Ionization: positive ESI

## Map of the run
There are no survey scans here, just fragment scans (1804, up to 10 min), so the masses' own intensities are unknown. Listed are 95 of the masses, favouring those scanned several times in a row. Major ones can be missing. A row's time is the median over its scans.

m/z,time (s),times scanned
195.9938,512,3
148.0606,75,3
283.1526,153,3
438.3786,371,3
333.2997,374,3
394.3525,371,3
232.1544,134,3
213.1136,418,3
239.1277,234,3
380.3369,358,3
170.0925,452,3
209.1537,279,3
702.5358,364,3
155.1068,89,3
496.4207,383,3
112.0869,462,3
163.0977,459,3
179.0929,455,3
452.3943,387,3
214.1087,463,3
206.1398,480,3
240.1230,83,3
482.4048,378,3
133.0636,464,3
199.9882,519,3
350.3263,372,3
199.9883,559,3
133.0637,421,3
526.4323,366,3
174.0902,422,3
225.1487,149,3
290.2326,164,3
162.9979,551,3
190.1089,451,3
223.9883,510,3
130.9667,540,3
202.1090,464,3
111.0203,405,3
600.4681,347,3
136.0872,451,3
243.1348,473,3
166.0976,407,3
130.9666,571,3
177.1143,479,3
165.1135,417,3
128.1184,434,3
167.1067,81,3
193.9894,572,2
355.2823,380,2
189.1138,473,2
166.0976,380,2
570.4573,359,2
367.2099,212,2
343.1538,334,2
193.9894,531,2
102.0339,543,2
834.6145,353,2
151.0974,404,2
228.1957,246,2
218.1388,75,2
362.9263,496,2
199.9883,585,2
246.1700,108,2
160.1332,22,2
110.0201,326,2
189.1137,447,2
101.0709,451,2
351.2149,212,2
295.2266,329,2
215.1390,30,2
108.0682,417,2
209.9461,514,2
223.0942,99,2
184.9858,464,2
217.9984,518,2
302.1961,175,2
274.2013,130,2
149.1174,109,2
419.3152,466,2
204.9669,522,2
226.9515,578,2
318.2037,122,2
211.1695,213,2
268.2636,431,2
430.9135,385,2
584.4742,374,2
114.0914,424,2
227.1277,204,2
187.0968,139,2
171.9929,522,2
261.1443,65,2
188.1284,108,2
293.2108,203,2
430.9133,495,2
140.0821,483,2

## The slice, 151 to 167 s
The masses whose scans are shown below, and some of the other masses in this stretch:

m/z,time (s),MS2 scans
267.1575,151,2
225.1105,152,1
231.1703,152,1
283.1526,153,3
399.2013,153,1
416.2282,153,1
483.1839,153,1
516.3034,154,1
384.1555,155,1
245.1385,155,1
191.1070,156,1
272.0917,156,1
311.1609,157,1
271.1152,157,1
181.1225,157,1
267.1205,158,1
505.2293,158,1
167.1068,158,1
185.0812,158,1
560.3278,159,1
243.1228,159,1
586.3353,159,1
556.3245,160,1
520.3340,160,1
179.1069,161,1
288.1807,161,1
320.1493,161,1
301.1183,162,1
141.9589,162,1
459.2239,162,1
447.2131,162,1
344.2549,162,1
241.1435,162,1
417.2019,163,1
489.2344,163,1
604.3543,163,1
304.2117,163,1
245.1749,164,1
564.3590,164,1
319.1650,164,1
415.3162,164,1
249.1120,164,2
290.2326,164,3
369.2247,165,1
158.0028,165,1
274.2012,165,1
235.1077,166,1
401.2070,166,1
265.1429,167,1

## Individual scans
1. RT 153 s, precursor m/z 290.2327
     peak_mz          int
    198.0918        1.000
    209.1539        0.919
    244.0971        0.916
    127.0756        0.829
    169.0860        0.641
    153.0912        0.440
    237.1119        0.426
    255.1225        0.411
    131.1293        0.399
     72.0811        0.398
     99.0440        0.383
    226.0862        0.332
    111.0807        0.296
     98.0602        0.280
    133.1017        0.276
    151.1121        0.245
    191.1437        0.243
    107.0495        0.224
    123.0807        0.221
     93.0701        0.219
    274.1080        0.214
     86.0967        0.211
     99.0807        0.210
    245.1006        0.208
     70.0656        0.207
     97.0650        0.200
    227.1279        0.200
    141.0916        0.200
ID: Ion formula probably C15H32NO4+.
Annotated peaks:
209.1539 C13H21O2+
191.1437 C13H19O+
153.0912 C9H13O2+
151.1121 C10H15O+
141.0916 C8H13O2+
133.1017 C10H13+
127.0756 C7H11O2+
123.0807 C8H11O+
111.0807 C7H11O+
107.0495 C7H7O+
99.0807 C6H11O+
99.0440 C5H7O2+
97.0650 C6H9O+
93.0701 C7H9+

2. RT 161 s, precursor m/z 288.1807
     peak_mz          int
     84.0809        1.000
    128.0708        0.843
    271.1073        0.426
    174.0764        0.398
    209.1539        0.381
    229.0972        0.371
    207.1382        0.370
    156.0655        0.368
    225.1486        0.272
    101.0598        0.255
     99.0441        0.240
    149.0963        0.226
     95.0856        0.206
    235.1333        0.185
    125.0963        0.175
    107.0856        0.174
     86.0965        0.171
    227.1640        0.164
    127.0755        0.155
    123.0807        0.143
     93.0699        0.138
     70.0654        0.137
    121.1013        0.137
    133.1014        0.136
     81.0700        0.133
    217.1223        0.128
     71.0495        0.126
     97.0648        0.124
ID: Composition C14H26NO5+; not identified further.
Annotated peaks:
235.1333 C14H19O3+ (2 H2O + NH3 lost)
227.1640 C13H23O3+ (CH3NO2 lost)
225.1486 C13H21O3+ (CH5NO2 lost)
217.1223 C14H17O2+
209.1539 C13H21O2+ (CH5NO3 lost)
207.1382 C13H19O2+
174.0764 C7H12NO4+
156.0655 C7H10NO3+
149.0963 C10H13O+
133.1014 C10H13+
127.0755 C7H11O2+
125.0963 C8H13O+
123.0807 C8H11O+
121.1013 C9H13+
107.0856 C8H11+
101.0598 C5H9O2+
99.0441 C5H7O2+
97.0648 C6H9O+
95.0856 C7H11+
93.0699 C7H9+
81.0700 C6H9+
71.0495 C4H7O+

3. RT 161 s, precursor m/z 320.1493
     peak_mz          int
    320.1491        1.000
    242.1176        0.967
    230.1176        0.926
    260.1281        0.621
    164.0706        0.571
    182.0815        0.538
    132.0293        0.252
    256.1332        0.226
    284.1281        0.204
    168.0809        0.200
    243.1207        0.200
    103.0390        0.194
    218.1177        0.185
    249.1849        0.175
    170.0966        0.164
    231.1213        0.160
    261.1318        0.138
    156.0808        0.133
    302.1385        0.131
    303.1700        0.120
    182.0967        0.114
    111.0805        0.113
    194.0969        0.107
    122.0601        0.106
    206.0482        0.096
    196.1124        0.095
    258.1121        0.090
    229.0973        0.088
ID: C17H22NO5+; most likely C17H21NO5 as [M+H]+. No structure assigned.
Annotated peaks:
320.1491 precursor
302.1385 C17H20NO4+ (H2O lost)
284.1281 C17H18NO3+ (2 H2O lost)
260.1281 C15H18NO3+ (C2H4O2 lost)
258.1121 C15H16NO3+ (C2H6O2 lost)
256.1332 C16H18NO2+ (CH2O2 + H2O lost)
242.1176 C15H16NO2+ (C2H6O3 lost)
230.1176 C14H16NO2+ (C3H6O3 lost)
218.1177 C13H16NO2+
196.1124 C14H14N+
194.0969 C14H12N+
182.0967 C13H12N+
182.0815 C9H12NO3+
170.0966 C12H12N+
168.0809 C12H10N+
164.0706 C9H10NO2+
156.0808 C11H10N+
132.0293 C4H6NO4+
122.0601 C7H8NO+
111.0805 C7H11O+
103.0390 C4H7O3+

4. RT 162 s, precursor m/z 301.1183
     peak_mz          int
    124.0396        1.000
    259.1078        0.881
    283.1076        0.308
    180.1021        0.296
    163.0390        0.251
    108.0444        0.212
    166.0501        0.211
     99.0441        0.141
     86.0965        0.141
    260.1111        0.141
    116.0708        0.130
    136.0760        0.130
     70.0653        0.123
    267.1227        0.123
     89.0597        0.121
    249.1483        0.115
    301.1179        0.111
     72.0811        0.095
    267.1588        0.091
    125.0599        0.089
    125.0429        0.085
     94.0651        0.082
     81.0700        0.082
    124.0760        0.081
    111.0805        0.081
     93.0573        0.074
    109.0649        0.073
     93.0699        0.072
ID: C16H17N2O4+; most likely C16H16N2O4 as [M+H]+. No structure assigned. Class: Benzene and substituted derivatives.
Annotated peaks:
301.1179 precursor
283.1076 C16H15N2O3+ (H2O lost)
259.1078 C14H15N2O3+ (C2H2O lost)
180.1021 C10H14NO2+
166.0501 C8H8NO3+
163.0390 C9H7O3+
136.0760 C8H10NO+
125.0599 C7H9O2+
124.0760 C7H10NO+
124.0396 C6H6NO2+
116.0708 C5H10NO2+
111.0805 C7H11O+
109.0649 C7H9O+
108.0444 C6H6NO+
99.0441 C5H7O2+
94.0651 C6H8N+
93.0699 C7H9+
81.0700 C6H9+
72.0811 C4H10N+
70.0653 C4H8N+
Possible structures for C16H16N2O4 [M+H]+ (probability):
N-[4-(5-acetamido-2-hydroxyphenoxy)phenyl]acetamide, CC(=O)Nc1ccc(Oc2cc(NC(C)=O)ccc2O)cc1 0.16
N-[4-(4-acetamido-2-hydroxyphenoxy)phenyl]acetamide, CC(=O)Nc1ccc(Oc2ccc(NC(C)=O)cc2O)cc1 0.13
CC(=O)Nc1ccc(Oc2ccc(NC(C)=O)c(O)c2)cc1 (in silico) 0.03
other 0.68

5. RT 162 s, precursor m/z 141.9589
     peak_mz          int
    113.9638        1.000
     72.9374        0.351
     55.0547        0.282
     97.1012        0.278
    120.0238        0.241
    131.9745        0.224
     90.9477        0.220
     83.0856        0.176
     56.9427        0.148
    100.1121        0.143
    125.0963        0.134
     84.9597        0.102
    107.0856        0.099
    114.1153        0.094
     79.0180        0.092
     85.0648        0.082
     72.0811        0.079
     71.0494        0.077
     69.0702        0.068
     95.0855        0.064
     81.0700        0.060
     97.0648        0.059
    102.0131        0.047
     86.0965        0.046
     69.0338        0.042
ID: Likely iron adduct ion: FeC3H4NO2+.

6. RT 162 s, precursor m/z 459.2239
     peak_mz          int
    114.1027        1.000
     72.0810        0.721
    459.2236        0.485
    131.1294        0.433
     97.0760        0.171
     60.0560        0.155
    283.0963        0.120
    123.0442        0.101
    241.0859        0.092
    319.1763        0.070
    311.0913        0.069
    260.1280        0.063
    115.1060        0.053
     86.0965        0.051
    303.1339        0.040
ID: C23H31N4O6+; most likely C23H30N4O6 as [M+H]+. No structure assigned.
Annotated peaks:
459.2236 precursor
319.1763 C16H23N4O3+
311.0913 C18H15O5+
303.1339 C16H19N2O4+
283.0963 C17H15O4+
260.1280 C15H18NO3+
241.0859 C15H13O3+
131.1294 C5H15N4+
123.0442 C7H7O2+
114.1027 C5H12N3+
97.0760 C5H9N2+
86.0965 C5H12N+
72.0810 C4H10N+

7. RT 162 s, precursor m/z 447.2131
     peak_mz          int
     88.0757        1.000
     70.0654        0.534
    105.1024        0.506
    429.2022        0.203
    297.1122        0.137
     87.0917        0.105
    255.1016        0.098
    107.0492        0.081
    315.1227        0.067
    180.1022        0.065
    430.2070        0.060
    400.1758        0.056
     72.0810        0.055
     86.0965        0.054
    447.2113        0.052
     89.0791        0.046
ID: Ion formula probably C23H31N2O7+.
Annotated peaks:
447.2113 precursor
429.2022 C23H29N2O6+ (H2O lost)
400.1758 C22H26NO6+ (CH5NO lost)
315.1227 C18H19O5+
297.1122 C18H17O4+
255.1016 C16H15O3+
180.1022 C10H14NO2+
107.0492 C7H7O+
105.1024 C4H13N2O+
88.0757 C4H10NO+
87.0917 C4H11N2+
86.0965 C5H12N+
72.0810 C4H10N+
70.0654 C4H8N+

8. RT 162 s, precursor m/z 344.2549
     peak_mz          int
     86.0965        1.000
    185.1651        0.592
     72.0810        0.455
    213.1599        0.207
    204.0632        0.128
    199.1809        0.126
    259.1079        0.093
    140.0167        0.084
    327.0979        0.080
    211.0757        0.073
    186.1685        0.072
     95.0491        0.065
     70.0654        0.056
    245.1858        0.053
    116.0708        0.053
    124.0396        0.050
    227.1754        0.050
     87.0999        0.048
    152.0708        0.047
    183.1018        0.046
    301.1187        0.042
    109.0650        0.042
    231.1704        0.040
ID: C17H34N3O4+; most likely C17H33N3O4 as [M+H]+. No structure assigned. Class: Polypeptides.
Annotated peaks:
245.1858 C12H25N2O3+ (C5H9NO lost)
231.1704 C11H23N2O3+
227.1754 C12H23N2O2+
213.1599 C11H21N2O2+
199.1809 C11H23N2O+
185.1651 C10H21N2O+
183.1018 C10H15O3+
152.0708 C8H10NO2+
124.0396 C6H6NO2+
116.0708 C5H10NO2+
109.0650 C7H9O+
95.0491 C6H7O+
86.0965 C5H12N+
72.0810 C4H10N+
70.0654 C4H8N+
Possible structures for C17H33N3O4 [M+H]+ (probability):
Val-Ile-Ile, CCC(C)C(NC(=O)C(NC(=O)C(N)C(C)C)C(C)CC)C(=O)O 0.06
Val-Ile-Leu, CCC(C)C(NC(=O)C(N)C(C)C)C(=O)NC(CC(C)C)C(=O)O 0.04
Val-Leu-Ile, CCC(C)C(NC(=O)C(CC(C)C)NC(=O)C(N)C(C)C)C(=O)O 0.03
other 0.87

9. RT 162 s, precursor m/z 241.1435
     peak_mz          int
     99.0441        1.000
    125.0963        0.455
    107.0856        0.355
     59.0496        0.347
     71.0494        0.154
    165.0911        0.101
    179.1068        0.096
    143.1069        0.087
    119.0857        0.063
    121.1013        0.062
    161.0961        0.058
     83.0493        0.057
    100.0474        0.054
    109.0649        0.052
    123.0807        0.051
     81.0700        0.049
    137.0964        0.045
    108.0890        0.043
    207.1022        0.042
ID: Composition C13H21O4+; not identified further.
Annotated peaks:
207.1022 C12H15O3+
179.1068 C11H15O2+ (C2H6O2 lost)
165.0911 C10H13O2+ (C3H8O2 lost)
161.0961 C11H13O+
143.1069 C8H15O2+ (C5H6O2 lost)
137.0964 C9H13O+
125.0963 C8H13O+
123.0807 C8H11O+
121.1013 C9H13+
119.0857 C9H11+
109.0649 C7H9O+
107.0856 C8H11+
99.0441 C5H7O2+
83.0493 C5H7O+
81.0700 C6H9+
71.0494 C4H7O+
59.0496 C3H7O+

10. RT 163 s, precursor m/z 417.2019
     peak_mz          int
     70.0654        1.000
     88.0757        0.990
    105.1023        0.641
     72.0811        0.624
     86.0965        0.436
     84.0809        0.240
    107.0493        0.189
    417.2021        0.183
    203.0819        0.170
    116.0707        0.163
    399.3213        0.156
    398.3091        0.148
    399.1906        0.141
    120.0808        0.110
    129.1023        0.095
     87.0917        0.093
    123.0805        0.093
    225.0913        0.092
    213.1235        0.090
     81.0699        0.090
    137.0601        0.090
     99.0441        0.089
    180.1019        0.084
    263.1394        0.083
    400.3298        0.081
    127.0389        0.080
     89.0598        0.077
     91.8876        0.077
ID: Ion formula probably C22H29N2O6+.
Annotated peaks:
417.2021 precursor
399.1906 C22H27N2O5+ (H2O lost)
263.1394 C14H19N2O3+
225.0913 C15H13O2+
213.1235 C10H17N2O3+
203.0819 C11H11N2O2+
180.1019 C10H14NO2+
137.0601 C8H9O2+
129.1023 C6H13N2O+
127.0389 C6H7O3+
123.0805 C8H11O+
120.0808 C8H10N+
116.0707 C5H10NO2+
107.0493 C7H7O+
105.1023 C4H13N2O+
99.0441 C5H7O2+
88.0757 C4H10NO+
87.0917 C4H11N2+
86.0965 C5H12N+
84.0809 C5H10N+
81.0699 C6H9+
72.0811 C4H10N+
70.0654 C4H8N+

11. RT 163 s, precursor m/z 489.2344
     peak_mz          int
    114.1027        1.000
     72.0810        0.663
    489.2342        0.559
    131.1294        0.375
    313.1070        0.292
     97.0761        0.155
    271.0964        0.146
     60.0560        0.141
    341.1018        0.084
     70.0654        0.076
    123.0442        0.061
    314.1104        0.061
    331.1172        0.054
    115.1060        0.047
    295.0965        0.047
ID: C24H33N4O7+; most likely C24H32N4O7 as [M+H]+. No structure assigned.
Annotated peaks:
489.2342 precursor
341.1018 C19H17O6+
331.1172 C18H19O6+
313.1070 C18H17O5+
295.0965 C18H15O4+
271.0964 C16H15O4+
131.1294 C5H15N4+
123.0442 C7H7O2+
114.1027 C5H12N3+
97.0761 C5H9N2+
72.0810 C4H10N+
70.0654 C4H8N+

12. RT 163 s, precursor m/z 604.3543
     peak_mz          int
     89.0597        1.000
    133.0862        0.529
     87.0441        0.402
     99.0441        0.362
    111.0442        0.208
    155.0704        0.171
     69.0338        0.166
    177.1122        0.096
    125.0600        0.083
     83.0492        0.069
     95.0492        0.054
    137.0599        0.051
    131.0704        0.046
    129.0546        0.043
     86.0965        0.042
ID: C26H54NO14+; most likely C26H50O14 as [M+NH4]+. No structure assigned.
Annotated peaks:
177.1122 C8H17O4+
155.0704 C8H11O3+
137.0599 C8H9O2+
133.0862 C6H13O3+
131.0704 C6H11O3+
129.0546 C6H9O3+
125.0600 C7H9O2+
111.0442 C6H7O2+
99.0441 C5H7O2+
95.0492 C6H7O+
89.0597 C4H9O2+
87.0441 C4H7O2+
83.0492 C5H7O+
69.0338 C4H5O+

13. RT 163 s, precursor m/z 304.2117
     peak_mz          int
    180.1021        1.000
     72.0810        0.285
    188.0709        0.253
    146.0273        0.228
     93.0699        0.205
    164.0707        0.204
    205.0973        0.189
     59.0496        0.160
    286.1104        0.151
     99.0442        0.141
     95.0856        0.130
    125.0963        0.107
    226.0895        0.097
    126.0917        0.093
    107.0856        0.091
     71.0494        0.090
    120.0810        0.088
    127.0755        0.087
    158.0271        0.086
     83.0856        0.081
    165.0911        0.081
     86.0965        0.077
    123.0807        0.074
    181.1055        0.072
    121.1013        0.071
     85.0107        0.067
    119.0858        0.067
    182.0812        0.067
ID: Ion formula probably C15H30NO5+. This scan alone may not settle the call. Some main peaks are unassigned, so the spectrum may be mixed.

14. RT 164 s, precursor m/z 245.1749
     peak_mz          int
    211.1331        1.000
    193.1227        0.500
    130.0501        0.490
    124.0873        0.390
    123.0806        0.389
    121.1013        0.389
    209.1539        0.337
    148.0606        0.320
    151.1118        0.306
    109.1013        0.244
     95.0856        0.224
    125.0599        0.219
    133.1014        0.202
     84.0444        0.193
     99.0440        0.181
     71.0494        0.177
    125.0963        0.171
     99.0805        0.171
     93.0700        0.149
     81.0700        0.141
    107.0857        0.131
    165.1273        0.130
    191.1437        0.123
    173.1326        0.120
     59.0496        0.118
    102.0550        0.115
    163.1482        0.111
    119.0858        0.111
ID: C13H25O4+; most likely C13H24O4 as [M+H]+. No structure assigned.
Annotated peaks:
211.1331 C12H19O3+
209.1539 C13H21O2+ (2 H2O lost)
193.1227 C12H17O2+
191.1437 C13H19O+ (3 H2O lost)
173.1326 C13H17+
165.1273 C11H17O+
163.1482 C12H19+
151.1118 C10H15O+
133.1014 C10H13+
125.0963 C8H13O+
125.0599 C7H9O2+
123.0806 C8H11O+
121.1013 C9H13+
119.0858 C9H11+
109.1013 C8H13+
107.0857 C8H11+
99.0805 C6H11O+
99.0440 C5H7O2+
95.0856 C7H11+
93.0700 C7H9+
81.0700 C6H9+
71.0494 C4H7O+
59.0496 C3H7O+

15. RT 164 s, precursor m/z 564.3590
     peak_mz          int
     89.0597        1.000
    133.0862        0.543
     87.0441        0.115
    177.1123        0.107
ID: [M+NH4]+ of C24H50O13. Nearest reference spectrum dodecaethylene glycol, OCCOCCOCCOCCOCCOCCOCCOCCOCCOCCOCCOCCO; the fit is partial, so an isomer is as likely. Class: Organic oxygen compounds > Organooxygen compounds.
Annotated peaks:
177.1123 C8H17O4+
133.0862 C6H13O3+
89.0597 C4H9O2+
87.0441 C4H7O2+

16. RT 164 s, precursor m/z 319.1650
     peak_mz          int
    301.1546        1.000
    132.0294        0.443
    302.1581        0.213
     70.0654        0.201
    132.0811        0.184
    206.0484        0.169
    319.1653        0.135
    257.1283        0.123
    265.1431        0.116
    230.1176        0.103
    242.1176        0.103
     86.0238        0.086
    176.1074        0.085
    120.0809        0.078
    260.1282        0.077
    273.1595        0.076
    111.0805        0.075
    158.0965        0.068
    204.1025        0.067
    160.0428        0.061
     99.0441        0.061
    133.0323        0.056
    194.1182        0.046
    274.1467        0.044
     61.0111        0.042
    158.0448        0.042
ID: C17H23N2O4+; most likely C17H22N2O4 as [M+H]+. No structure assigned.
Annotated peaks:
319.1653 precursor
301.1546 C17H21N2O3+ (H2O lost)
273.1595 C16H21N2O2+ (CH2O2 lost)
265.1431 C15H21O4+ (C2H2N2 lost)
260.1282 C15H18NO3+ (C2H5NO lost)
257.1283 C15H17N2O2+ (C2H6O2 lost)
242.1176 C15H16NO2+ (C2H7NO2 lost)
230.1176 C14H16NO2+ (C3H7NO2 lost)
204.1025 C12H14NO2+
194.1182 C11H16NO2+
176.1074 C11H14NO+
158.0965 C11H12N+
158.0448 C6H8NO4+
132.0811 C9H10N+
132.0294 C4H6NO4+
120.0809 C8H10N+
111.0805 C7H11O+
99.0441 C5H7O2+
86.0238 C3H4NO2+
70.0654 C4H8N+

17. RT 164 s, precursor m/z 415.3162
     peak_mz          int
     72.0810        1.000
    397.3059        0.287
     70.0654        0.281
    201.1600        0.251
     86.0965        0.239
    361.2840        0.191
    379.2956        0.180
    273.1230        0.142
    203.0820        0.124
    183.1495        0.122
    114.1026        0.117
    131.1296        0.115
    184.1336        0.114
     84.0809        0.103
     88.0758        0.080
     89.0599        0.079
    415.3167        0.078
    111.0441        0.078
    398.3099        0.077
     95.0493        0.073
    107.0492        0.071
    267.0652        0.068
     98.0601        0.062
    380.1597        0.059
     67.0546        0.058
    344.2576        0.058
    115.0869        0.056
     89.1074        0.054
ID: Ion formula probably C22H43N2O5+.
Annotated peaks:
415.3167 precursor
397.3059 C22H41N2O4+ (H2O lost)
379.2956 C22H39N2O3+ (2 H2O lost)
361.2840 C22H37N2O2+ (3 H2O lost)
344.2576 C22H34NO2+
201.1600 C10H21N2O2+
184.1336 C10H18NO2+
183.1495 C10H19N2O+
115.0869 C5H11N2O+
111.0441 C6H7O2+
107.0492 C7H7O+
98.0601 C5H8NO+
95.0493 C6H7O+
89.1074 C4H13N2+
88.0758 C4H10NO+
86.0965 C5H12N+
84.0809 C5H10N+
72.0810 C4H10N+
70.0654 C4H8N+
67.0546 C5H7+

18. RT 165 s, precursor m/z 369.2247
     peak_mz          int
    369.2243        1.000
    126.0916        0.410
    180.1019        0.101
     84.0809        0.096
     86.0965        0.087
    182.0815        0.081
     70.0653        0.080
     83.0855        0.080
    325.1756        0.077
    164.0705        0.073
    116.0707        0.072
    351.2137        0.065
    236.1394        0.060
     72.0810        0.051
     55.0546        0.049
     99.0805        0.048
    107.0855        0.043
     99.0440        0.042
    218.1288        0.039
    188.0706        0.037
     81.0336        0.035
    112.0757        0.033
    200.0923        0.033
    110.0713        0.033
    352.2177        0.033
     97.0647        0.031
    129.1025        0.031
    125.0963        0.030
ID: Neutral losses: H2O to 351.2137. Tentative formulas, best first: C16H29N6O4+, score 0.76. If right, neutral C16H28N6O4, [M+H]+. Assuming C16H29N6O4+: assigned ions: 351.2137 C16H27N6O3+, 236.1394 C12H18N3O2+, 218.1288 C12H16N3O+, 188.0706 C11H10NO2+, 182.0815 C9H12NO3+, 180.1019 C10H14NO2+, 164.0705 C9H10NO2+, 129.1025 C6H13N2O+, 126.0916 C7H12NO+, 125.0963 C8H13O+, 116.0707 C5H10NO2+, 112.0757 C6H10NO+, 110.0713 C5H8N3+, 107.0855 C8H11+, 99.0805 C6H11O+, 99.0440 C5H7O2+, 97.0647 C6H9O+, 86.0965 C5H12N+, 84.0809 C5H10N+, 83.0855 C6H11+, 81.0336 C5H5O+, 72.0810 C4H10N+, 70.0653 C4H8N+, 55.0546 C4H7+.

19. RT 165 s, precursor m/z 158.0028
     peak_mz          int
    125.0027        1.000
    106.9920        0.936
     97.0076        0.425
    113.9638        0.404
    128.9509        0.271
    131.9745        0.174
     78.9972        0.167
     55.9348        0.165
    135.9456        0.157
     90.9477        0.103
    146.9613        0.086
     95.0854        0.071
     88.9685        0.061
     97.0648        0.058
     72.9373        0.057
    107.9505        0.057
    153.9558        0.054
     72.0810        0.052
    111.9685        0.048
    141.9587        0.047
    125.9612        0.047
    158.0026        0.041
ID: Likely iron adduct ion: FeC5H10O2+. This scan alone may not settle the call.

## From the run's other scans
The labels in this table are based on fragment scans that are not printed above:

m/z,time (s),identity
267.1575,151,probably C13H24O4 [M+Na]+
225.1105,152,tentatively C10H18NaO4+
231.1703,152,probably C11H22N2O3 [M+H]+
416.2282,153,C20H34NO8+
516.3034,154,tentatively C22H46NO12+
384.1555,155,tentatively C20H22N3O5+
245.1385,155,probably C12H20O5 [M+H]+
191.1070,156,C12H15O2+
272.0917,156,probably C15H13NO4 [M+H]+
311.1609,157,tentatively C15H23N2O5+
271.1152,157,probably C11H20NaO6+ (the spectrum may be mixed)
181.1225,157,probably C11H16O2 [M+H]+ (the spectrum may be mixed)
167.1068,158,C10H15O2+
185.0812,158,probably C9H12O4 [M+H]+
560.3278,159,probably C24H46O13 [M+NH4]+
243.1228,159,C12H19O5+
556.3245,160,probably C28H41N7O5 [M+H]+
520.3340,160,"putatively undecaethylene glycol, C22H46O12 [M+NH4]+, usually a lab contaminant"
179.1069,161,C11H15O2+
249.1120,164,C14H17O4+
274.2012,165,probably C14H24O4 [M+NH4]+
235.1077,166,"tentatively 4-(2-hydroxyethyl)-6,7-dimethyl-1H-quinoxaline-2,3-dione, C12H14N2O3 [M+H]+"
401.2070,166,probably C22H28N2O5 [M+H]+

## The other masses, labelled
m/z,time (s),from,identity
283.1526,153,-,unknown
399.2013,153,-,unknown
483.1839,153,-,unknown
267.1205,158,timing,probably [M+Na]+ of the molecule that gives 245.1385 (C12H20O5)
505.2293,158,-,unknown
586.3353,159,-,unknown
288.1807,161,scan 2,C14H26NO5+
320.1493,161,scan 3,probably C17H21NO5 [M+H]+
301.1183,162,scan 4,probably C16H16N2O4 [M+H]+
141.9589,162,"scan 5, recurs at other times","probably an iron adduct ion (perhaps background, or a peak's tail)"
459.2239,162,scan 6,probably C23H30N4O6 [M+H]+
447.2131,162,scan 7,tentatively C23H31N2O7+
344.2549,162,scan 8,probably C17H33N3O4 [M+H]+
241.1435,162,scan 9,C13H21O4+
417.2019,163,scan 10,tentatively C22H29N2O6+
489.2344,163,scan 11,probably C24H32N4O7 [M+H]+
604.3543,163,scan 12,probably C26H50O14 [M+NH4]+
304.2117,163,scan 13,tentatively C15H30NO5+ (the spectrum may be mixed)
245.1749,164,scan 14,probably C13H24O4 [M+H]+
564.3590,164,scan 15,"tentatively dodecaethylene glycol or an isomer, C24H50O13 [M+NH4]+, usually a lab contaminant"
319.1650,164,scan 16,probably C17H22N2O4 [M+H]+
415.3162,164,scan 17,tentatively C22H43N2O5+
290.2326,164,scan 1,tentatively C15H32NO4+
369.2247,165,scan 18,unknown
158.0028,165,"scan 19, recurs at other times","probably an iron adduct ion (perhaps background, or a peak's tail)"
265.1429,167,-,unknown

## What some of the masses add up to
- At 155 s, 2 masses probably come from one molecule, C12H20O5: 245.1385 [M+H]+ and 267.1205 [M+Na]+.